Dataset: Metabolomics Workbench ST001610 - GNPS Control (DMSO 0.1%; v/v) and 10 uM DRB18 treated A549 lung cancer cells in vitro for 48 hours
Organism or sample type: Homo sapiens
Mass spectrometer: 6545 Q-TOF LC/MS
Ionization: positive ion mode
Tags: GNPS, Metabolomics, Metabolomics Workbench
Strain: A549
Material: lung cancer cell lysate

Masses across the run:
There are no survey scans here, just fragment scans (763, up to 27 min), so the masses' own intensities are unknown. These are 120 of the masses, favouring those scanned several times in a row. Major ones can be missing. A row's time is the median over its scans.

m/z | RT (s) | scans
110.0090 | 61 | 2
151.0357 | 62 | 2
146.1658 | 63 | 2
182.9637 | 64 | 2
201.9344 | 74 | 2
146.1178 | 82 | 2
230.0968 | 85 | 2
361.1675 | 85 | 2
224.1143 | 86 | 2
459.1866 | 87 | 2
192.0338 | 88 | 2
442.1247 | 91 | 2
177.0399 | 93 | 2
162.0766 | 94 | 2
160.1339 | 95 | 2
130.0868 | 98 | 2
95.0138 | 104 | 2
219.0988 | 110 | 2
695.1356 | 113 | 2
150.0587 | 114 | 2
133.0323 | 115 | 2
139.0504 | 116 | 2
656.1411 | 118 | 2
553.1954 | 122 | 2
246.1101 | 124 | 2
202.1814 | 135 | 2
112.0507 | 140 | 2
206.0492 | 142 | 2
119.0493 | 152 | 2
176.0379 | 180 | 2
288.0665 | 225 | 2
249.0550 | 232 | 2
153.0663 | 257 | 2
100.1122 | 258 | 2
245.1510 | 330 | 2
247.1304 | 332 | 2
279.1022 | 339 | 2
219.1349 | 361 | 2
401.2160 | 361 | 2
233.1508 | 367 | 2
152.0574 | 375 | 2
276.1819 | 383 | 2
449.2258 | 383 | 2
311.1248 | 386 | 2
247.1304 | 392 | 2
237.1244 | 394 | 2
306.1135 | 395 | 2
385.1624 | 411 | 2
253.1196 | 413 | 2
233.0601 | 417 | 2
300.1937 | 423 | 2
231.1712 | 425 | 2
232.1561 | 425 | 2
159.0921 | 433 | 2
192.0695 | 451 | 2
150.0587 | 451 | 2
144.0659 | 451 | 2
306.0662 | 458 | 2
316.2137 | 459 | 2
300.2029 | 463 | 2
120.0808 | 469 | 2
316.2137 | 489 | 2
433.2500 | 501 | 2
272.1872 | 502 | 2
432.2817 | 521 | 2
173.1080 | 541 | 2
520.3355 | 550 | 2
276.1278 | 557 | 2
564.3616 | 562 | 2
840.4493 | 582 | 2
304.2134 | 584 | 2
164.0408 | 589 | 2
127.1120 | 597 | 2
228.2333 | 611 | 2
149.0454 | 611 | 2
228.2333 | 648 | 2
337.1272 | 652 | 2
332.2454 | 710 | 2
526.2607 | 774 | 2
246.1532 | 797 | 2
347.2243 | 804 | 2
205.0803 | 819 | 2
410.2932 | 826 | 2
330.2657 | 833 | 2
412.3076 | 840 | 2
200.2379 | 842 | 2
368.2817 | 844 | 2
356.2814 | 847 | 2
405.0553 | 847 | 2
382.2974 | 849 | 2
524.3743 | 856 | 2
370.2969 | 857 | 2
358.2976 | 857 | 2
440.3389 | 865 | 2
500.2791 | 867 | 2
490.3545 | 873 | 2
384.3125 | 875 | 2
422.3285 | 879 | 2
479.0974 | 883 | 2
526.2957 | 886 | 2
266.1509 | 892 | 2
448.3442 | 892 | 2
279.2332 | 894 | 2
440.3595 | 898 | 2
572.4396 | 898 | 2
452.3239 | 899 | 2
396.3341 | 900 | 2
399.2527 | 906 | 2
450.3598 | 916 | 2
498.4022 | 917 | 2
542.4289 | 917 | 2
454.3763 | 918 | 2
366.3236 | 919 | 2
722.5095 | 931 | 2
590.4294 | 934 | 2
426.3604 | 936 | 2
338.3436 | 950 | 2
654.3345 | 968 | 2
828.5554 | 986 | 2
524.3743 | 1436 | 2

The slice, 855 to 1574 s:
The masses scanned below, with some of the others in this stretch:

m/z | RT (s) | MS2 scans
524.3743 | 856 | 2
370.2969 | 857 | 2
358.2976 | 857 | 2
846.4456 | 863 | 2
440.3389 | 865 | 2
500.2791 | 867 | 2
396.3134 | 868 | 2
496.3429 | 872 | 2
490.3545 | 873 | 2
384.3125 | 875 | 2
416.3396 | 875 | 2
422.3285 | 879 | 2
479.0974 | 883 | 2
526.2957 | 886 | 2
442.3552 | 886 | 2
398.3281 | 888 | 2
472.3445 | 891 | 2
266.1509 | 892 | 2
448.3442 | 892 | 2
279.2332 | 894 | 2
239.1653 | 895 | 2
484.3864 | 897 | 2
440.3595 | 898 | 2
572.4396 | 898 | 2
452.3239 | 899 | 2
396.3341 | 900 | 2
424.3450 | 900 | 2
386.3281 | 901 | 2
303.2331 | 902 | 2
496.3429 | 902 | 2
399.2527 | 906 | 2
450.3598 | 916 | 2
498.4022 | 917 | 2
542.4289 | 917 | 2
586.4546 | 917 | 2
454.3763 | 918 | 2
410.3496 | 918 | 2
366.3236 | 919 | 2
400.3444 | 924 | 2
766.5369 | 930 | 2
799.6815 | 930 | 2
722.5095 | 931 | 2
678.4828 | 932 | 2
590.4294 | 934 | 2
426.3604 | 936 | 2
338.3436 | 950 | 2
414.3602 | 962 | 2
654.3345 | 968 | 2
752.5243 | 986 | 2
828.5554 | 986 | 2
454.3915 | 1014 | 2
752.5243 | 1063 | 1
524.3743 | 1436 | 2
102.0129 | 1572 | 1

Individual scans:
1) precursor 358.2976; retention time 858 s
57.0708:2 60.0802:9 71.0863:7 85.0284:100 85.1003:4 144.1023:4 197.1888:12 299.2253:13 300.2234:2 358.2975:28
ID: Tentative formulas, best first: C20H40NO4+ 0.80. If C20H40NO4+: fragments: 144.1023 C7H14NO2+, 85.0284 C4H5O2+, 71.0863 C5H11+, 60.0802 C3H10N+.

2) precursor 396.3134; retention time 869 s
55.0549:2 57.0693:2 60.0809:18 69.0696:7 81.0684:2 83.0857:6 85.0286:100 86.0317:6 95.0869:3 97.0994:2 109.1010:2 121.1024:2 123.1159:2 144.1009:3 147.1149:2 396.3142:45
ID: The ion is C23H42NO4+. Likely class: Fatty Acyls.
Assigned peaks: 60.0809: C3H10N+ | 69.0696: C5H9+ | 83.0857: C6H11+ | 85.0286: C4H5O2+ | 396.3142: precursor

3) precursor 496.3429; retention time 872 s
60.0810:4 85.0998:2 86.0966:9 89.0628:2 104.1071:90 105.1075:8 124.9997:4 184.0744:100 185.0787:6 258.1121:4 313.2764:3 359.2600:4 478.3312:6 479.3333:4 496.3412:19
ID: Lipid: LPC 16:0 (C24H50NO7P, [M+H]+).
Assigned peaks: 86.0966: C5H12N+ | 104.1071: C5H14NO+ | 478.3312: C24H49NO6P+ (loss of H2O) | 496.3412: precursor

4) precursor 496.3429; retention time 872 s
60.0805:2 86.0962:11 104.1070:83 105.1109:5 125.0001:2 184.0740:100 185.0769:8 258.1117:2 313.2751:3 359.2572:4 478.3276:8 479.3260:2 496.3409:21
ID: LPC 16:0, C24H50NO7P, [M+H]+; lysophosphatidylcholine by its class-specific fragments.
Assigned peaks: 86.0962: C5H12N+ | 104.1070: C5H14NO+ | 184.0740: C5H15NO4P+ | 478.3276: C24H49NO6P+ (loss of H2O) | 496.3409: precursor

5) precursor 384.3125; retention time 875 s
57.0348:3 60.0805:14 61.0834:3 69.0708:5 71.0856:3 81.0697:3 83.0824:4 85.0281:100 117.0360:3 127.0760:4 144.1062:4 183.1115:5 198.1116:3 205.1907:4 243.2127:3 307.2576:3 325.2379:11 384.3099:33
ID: Level 3: CAR 15:1 | C22H41NO4 | [M+H]+.
Assigned peaks: 60.0805: C3H10N+ | 69.0708: C5H9+ | 85.0281: C4H5O2+ | 127.0760: C7H11O2+ | 325.2379: C19H33O4+ (loss of C3H9N) | 384.3099: precursor

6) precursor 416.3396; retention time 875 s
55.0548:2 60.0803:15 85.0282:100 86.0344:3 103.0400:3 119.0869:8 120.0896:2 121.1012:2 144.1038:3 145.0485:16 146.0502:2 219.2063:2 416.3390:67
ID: Fragments are those of a acylcarnitine. Mass fits CAR 16:0;O, C23H45NO5, as [M+H]+.
Assigned peaks: 60.0803: C3H10N+ | 85.0282: C4H5O2+ | 145.0485: C6H9O4+ | 416.3390: precursor

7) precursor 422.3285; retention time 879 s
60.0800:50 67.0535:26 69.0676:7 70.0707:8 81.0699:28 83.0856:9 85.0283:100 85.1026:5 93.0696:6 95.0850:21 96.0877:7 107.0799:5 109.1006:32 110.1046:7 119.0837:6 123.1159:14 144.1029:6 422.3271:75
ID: The ion is C25H44NO4+.
Assigned peaks: 60.0800: C3H10N+ | 67.0535: C5H7+ | 81.0699: C6H9+ | 83.0856: C6H11+ | 85.0283: C4H5O2+ | 93.0696: C7H9+ | 95.0850: C7H11+ | 109.1006: C8H13+ | 123.1159: C9H15+ | 144.1029: C7H14NO2+ | 422.3271: precursor

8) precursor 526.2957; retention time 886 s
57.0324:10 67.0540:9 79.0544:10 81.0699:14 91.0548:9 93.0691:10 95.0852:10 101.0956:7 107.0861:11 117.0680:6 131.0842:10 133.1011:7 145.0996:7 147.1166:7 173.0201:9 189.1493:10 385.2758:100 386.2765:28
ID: lysophosphatidylethanolamine; LPE 22:6; C27H44NO7P; [M+H]+.
Assigned peaks: 67.0540: C5H7+ | 79.0544: C6H7+ | 81.0699: C6H9+ | 91.0548: C7H7+ | 93.0691: C7H9+ | 95.0852: C7H11+ | 101.0956: C6H13O+ | 107.0861: C8H11+ | 133.1011: C10H13+ | 147.1166: C11H15+ | 173.0201: C3H10O6P+ | 189.1493: C10H21O3+

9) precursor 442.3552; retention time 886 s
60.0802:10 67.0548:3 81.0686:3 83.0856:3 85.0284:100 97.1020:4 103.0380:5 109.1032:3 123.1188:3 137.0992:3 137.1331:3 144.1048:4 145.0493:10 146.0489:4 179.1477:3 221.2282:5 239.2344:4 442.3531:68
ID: Fragments are those of a acylcarnitine. Mass fits CAR 18:1;O, C25H47NO5, as [M+H]+.
Assigned peaks: 60.0802: C3H10N+ | 85.0284: C4H5O2+ | 103.0380: C4H7O3+ | 145.0493: C6H9O4+ | 442.3531: precursor

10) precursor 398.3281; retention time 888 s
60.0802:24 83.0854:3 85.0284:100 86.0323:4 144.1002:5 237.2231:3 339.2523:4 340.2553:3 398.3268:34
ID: Fragments are those of a acylcarnitine. Mass fits CAR 16:1, C23H43NO4, as [M+H]+.
Assigned peaks: 60.0802: C3H10N+ | 85.0284: C4H5O2+ | 339.2523: C20H35O4+ (loss of C3H9N) | 398.3268: precursor

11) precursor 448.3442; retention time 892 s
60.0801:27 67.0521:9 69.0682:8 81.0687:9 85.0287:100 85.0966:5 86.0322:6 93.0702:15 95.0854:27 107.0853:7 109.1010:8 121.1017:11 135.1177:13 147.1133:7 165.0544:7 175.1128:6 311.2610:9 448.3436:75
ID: C27H45NO4, [M+H]+: CAR 20:4 or an isomer (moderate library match).
Assigned peaks: 60.0801: C3H10N+ | 85.0287: C4H5O2+ | 93.0702: C7H9+ | 95.0854: C7H11+ | 107.0853: C8H11+ | 109.1010: C8H13+ | 135.1177: C10H15+ | 448.3436: precursor

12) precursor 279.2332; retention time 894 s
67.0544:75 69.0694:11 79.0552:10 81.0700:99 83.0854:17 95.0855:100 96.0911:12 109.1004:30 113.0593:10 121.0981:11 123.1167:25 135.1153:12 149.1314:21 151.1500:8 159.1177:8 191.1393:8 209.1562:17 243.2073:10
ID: The ion is C18H31O2+. Likely class: Fatty Acyls.
Assigned peaks: 67.0544: C5H7+ | 69.0694: C5H9+ | 79.0552: C6H7+ | 81.0700: C6H9+ (loss of C12H22O2) | 83.0854: C6H11+ (loss of C12H20O2) | 95.0855: C7H11+ (loss of C11H20O2) | 109.1004: C8H13+ (loss of C10H18O2) | 113.0593: C6H9O2+ (loss of C12H22) | 123.1167: C9H15+ (loss of C9H16O2)

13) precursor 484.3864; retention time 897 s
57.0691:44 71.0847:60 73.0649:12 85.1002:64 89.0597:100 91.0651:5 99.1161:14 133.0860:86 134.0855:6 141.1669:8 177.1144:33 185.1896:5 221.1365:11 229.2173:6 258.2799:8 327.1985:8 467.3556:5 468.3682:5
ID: The ion is C24H54NO8+.
Assigned peaks: 57.0691: C4H9+ | 71.0847: C5H11+ | 73.0649: C4H9O+ | 85.1002: C6H13+ | 89.0597: C4H9O2+ | 99.1161: C7H15+ | 133.0860: C6H13O3+ | 177.1144: C11H15NO+• | 185.1896: C12H25O+ | 229.2173: C14H29O2+ | 258.2799: C16H36NO+ | 467.3556: C24H51O8+ (loss of NH3)

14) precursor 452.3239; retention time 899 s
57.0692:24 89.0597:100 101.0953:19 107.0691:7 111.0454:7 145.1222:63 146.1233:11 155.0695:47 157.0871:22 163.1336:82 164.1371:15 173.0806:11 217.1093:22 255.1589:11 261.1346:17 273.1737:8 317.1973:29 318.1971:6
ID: The ion is C22H46NO8+.
Assigned peaks: 57.0692: C4H9+ | 89.0597: C4H9O2+ | 101.0953: C6H13O+ | 145.1222: C8H17O2+ | 155.0695: C8H11O3+ | 163.1336: C8H19O3+ | 173.0806: C8H13O4+ | 217.1093: C13H15NO2+•

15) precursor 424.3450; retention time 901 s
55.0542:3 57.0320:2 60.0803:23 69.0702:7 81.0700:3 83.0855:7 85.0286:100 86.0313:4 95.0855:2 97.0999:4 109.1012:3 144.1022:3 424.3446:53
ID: The ion is C25H46NO4+.
Assigned peaks: 60.0803: C3H10N+ | 69.0702: C5H9+ | 83.0855: C6H11+ | 85.0286: C4H5O2+ | 424.3446: precursor

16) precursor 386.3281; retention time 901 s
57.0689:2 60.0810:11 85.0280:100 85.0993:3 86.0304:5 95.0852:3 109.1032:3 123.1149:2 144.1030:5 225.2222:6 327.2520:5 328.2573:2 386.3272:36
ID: acylcarnitine; CAR 15:0; C22H43NO4; [M+H]+. The spectrum gives chain length, not branching or attachment site.
Assigned peaks: 60.0810: C3H10N+ | 85.0280: C4H5O2+ | 225.2222: C15H29O+ (loss of C7H15NO3) | 327.2520: C19H35O4+ (loss of C3H9N) | 386.3272: precursor

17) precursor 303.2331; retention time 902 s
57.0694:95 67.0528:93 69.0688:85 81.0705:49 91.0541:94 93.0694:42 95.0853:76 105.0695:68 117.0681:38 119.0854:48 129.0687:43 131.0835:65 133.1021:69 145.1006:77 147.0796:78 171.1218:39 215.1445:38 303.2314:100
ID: The ion is C20H31O2+.
Assigned peaks: 57.0694: C4H9+ | 81.0705: C6H9+ | 91.0541: C7H7+ | 93.0694: C7H9+ | 95.0853: C7H11+ | 105.0695: C8H9+ (loss of C12H22O2) | 119.0854: C9H11+ (loss of C11H20O2) | 133.1021: C10H13+ (loss of C10H18O2) | 145.1006: C11H13+ (loss of C9H18O2) | 147.0796: C10H11O+ (loss of C10H20O) | 303.2314: precursor

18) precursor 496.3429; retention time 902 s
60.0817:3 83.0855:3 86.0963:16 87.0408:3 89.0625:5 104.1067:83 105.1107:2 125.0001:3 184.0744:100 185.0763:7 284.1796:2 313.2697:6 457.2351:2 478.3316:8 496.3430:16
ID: lysophosphatidylcholine; LPC 16:0; C24H50NO7P; [M+H]+.
Assigned peaks: 86.0963: C5H12N+ | 104.1067: C5H14NO+ | 496.3430: precursor

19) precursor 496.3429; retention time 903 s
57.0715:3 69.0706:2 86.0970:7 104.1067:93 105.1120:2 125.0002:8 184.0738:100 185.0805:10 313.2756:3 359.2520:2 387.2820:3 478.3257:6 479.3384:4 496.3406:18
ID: Level 3: LPC 16:0 | C24H50NO7P | [M+H]+. Branching and the place of the chain on the backbone are not determined.
Assigned peaks: 86.0970: C5H12N+ | 104.1067: C5H14NO+ | 125.0002: C2H6O4P+ | 184.0738: C5H15NO4P+ | 185.0805: C9H13O4+ | 496.3406: precursor

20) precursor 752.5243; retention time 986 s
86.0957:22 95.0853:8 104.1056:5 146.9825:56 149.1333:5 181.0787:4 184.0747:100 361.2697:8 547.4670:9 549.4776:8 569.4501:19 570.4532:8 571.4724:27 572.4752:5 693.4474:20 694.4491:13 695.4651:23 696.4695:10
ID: The ion is C40H76NNaO8P+. A better scan would help confirm this.
Assigned peaks: 86.0957: C5H12N+ | 95.0853: C7H11+ | 146.9825: C2H5NaO4P+ | 149.1333: C11H17+ | 184.0747: C12H10NO+ | 361.2697: C21H38NaO3+ | 547.4670: C33H64NaO4+ | 693.4474: C37H67NaO8P+ (loss of C3H9N)

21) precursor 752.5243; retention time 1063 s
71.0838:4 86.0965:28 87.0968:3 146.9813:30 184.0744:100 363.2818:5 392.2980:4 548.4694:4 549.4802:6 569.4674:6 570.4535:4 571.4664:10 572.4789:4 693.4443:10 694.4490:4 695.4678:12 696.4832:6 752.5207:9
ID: Best ion formula, uncertain: C40H76NNaO8P+.

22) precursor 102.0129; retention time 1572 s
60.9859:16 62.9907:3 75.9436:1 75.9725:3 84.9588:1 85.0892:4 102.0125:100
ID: Reads as inorganic or metal-containing ion.

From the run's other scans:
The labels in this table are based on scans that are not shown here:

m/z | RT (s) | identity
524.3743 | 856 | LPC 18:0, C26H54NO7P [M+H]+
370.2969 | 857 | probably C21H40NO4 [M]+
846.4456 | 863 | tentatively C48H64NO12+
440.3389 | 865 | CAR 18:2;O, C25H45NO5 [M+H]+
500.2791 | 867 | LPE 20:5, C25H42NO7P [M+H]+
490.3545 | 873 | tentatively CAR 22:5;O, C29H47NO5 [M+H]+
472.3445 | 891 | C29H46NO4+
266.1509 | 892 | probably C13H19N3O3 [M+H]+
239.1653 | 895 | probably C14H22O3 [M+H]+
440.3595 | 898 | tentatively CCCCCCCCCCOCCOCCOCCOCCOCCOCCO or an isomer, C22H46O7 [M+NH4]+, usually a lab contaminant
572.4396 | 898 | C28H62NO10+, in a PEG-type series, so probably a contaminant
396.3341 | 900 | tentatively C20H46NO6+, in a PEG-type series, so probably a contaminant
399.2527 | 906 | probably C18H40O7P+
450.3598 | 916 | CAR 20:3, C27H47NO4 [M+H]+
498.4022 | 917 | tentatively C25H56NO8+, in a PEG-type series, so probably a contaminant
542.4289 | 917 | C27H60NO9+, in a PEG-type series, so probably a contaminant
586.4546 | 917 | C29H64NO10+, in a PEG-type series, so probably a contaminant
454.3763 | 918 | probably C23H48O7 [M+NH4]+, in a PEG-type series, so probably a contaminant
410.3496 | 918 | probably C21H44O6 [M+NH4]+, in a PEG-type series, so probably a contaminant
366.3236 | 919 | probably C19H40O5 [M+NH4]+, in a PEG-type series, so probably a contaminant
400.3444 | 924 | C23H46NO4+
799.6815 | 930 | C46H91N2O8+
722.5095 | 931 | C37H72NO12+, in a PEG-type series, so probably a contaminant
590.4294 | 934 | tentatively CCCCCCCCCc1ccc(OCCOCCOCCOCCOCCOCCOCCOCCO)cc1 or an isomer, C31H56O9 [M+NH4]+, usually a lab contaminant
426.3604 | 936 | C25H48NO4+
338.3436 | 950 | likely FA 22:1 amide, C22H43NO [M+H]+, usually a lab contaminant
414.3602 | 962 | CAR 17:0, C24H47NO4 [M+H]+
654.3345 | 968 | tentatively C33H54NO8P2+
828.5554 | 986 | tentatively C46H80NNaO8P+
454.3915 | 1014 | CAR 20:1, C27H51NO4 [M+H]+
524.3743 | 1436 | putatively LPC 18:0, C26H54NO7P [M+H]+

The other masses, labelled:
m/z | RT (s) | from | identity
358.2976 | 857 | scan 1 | not assigned
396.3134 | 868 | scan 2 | C23H42NO4+
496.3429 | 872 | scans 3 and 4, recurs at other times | LPC 16:0, C24H50NO7P [M+H]+ (perhaps background, or a peak's tail)
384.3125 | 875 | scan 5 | CAR 15:1, C22H41NO4 [M+H]+
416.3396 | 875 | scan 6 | CAR 16:0;O, C23H45NO5 [M+H]+
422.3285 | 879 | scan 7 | C25H44NO4+
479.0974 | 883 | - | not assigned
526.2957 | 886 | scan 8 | LPE 22:6, C27H44NO7P [M+H]+
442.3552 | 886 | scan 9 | CAR 18:1;O, C25H47NO5 [M+H]+
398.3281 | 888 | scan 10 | CAR 16:1, C23H43NO4 [M+H]+
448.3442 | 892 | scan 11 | tentatively CAR 20:4 or an isomer, C27H45NO4 [M+H]+
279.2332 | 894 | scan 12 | C18H31O2+
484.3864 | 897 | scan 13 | C24H54NO8+, in a PEG-type series, so probably a contaminant
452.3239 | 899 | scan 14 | C22H46NO8+
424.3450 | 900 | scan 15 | C25H46NO4+
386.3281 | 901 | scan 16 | CAR 15:0, C22H43NO4 [M+H]+
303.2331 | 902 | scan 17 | C20H31O2+
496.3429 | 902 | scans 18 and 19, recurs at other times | LPC 16:0, C24H50NO7P [M+H]+ (perhaps background, or a peak's tail)
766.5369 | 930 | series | probably an ethoxylated polymer, in a series with steps of C2H4O
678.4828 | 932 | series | probably an ethoxylated polymer, in a series with steps of C2H4O
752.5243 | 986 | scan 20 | probably C40H76NNaO8P+
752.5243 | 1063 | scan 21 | tentatively C40H76NNaO8P+
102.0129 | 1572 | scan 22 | probably an inorganic or metal-containing ion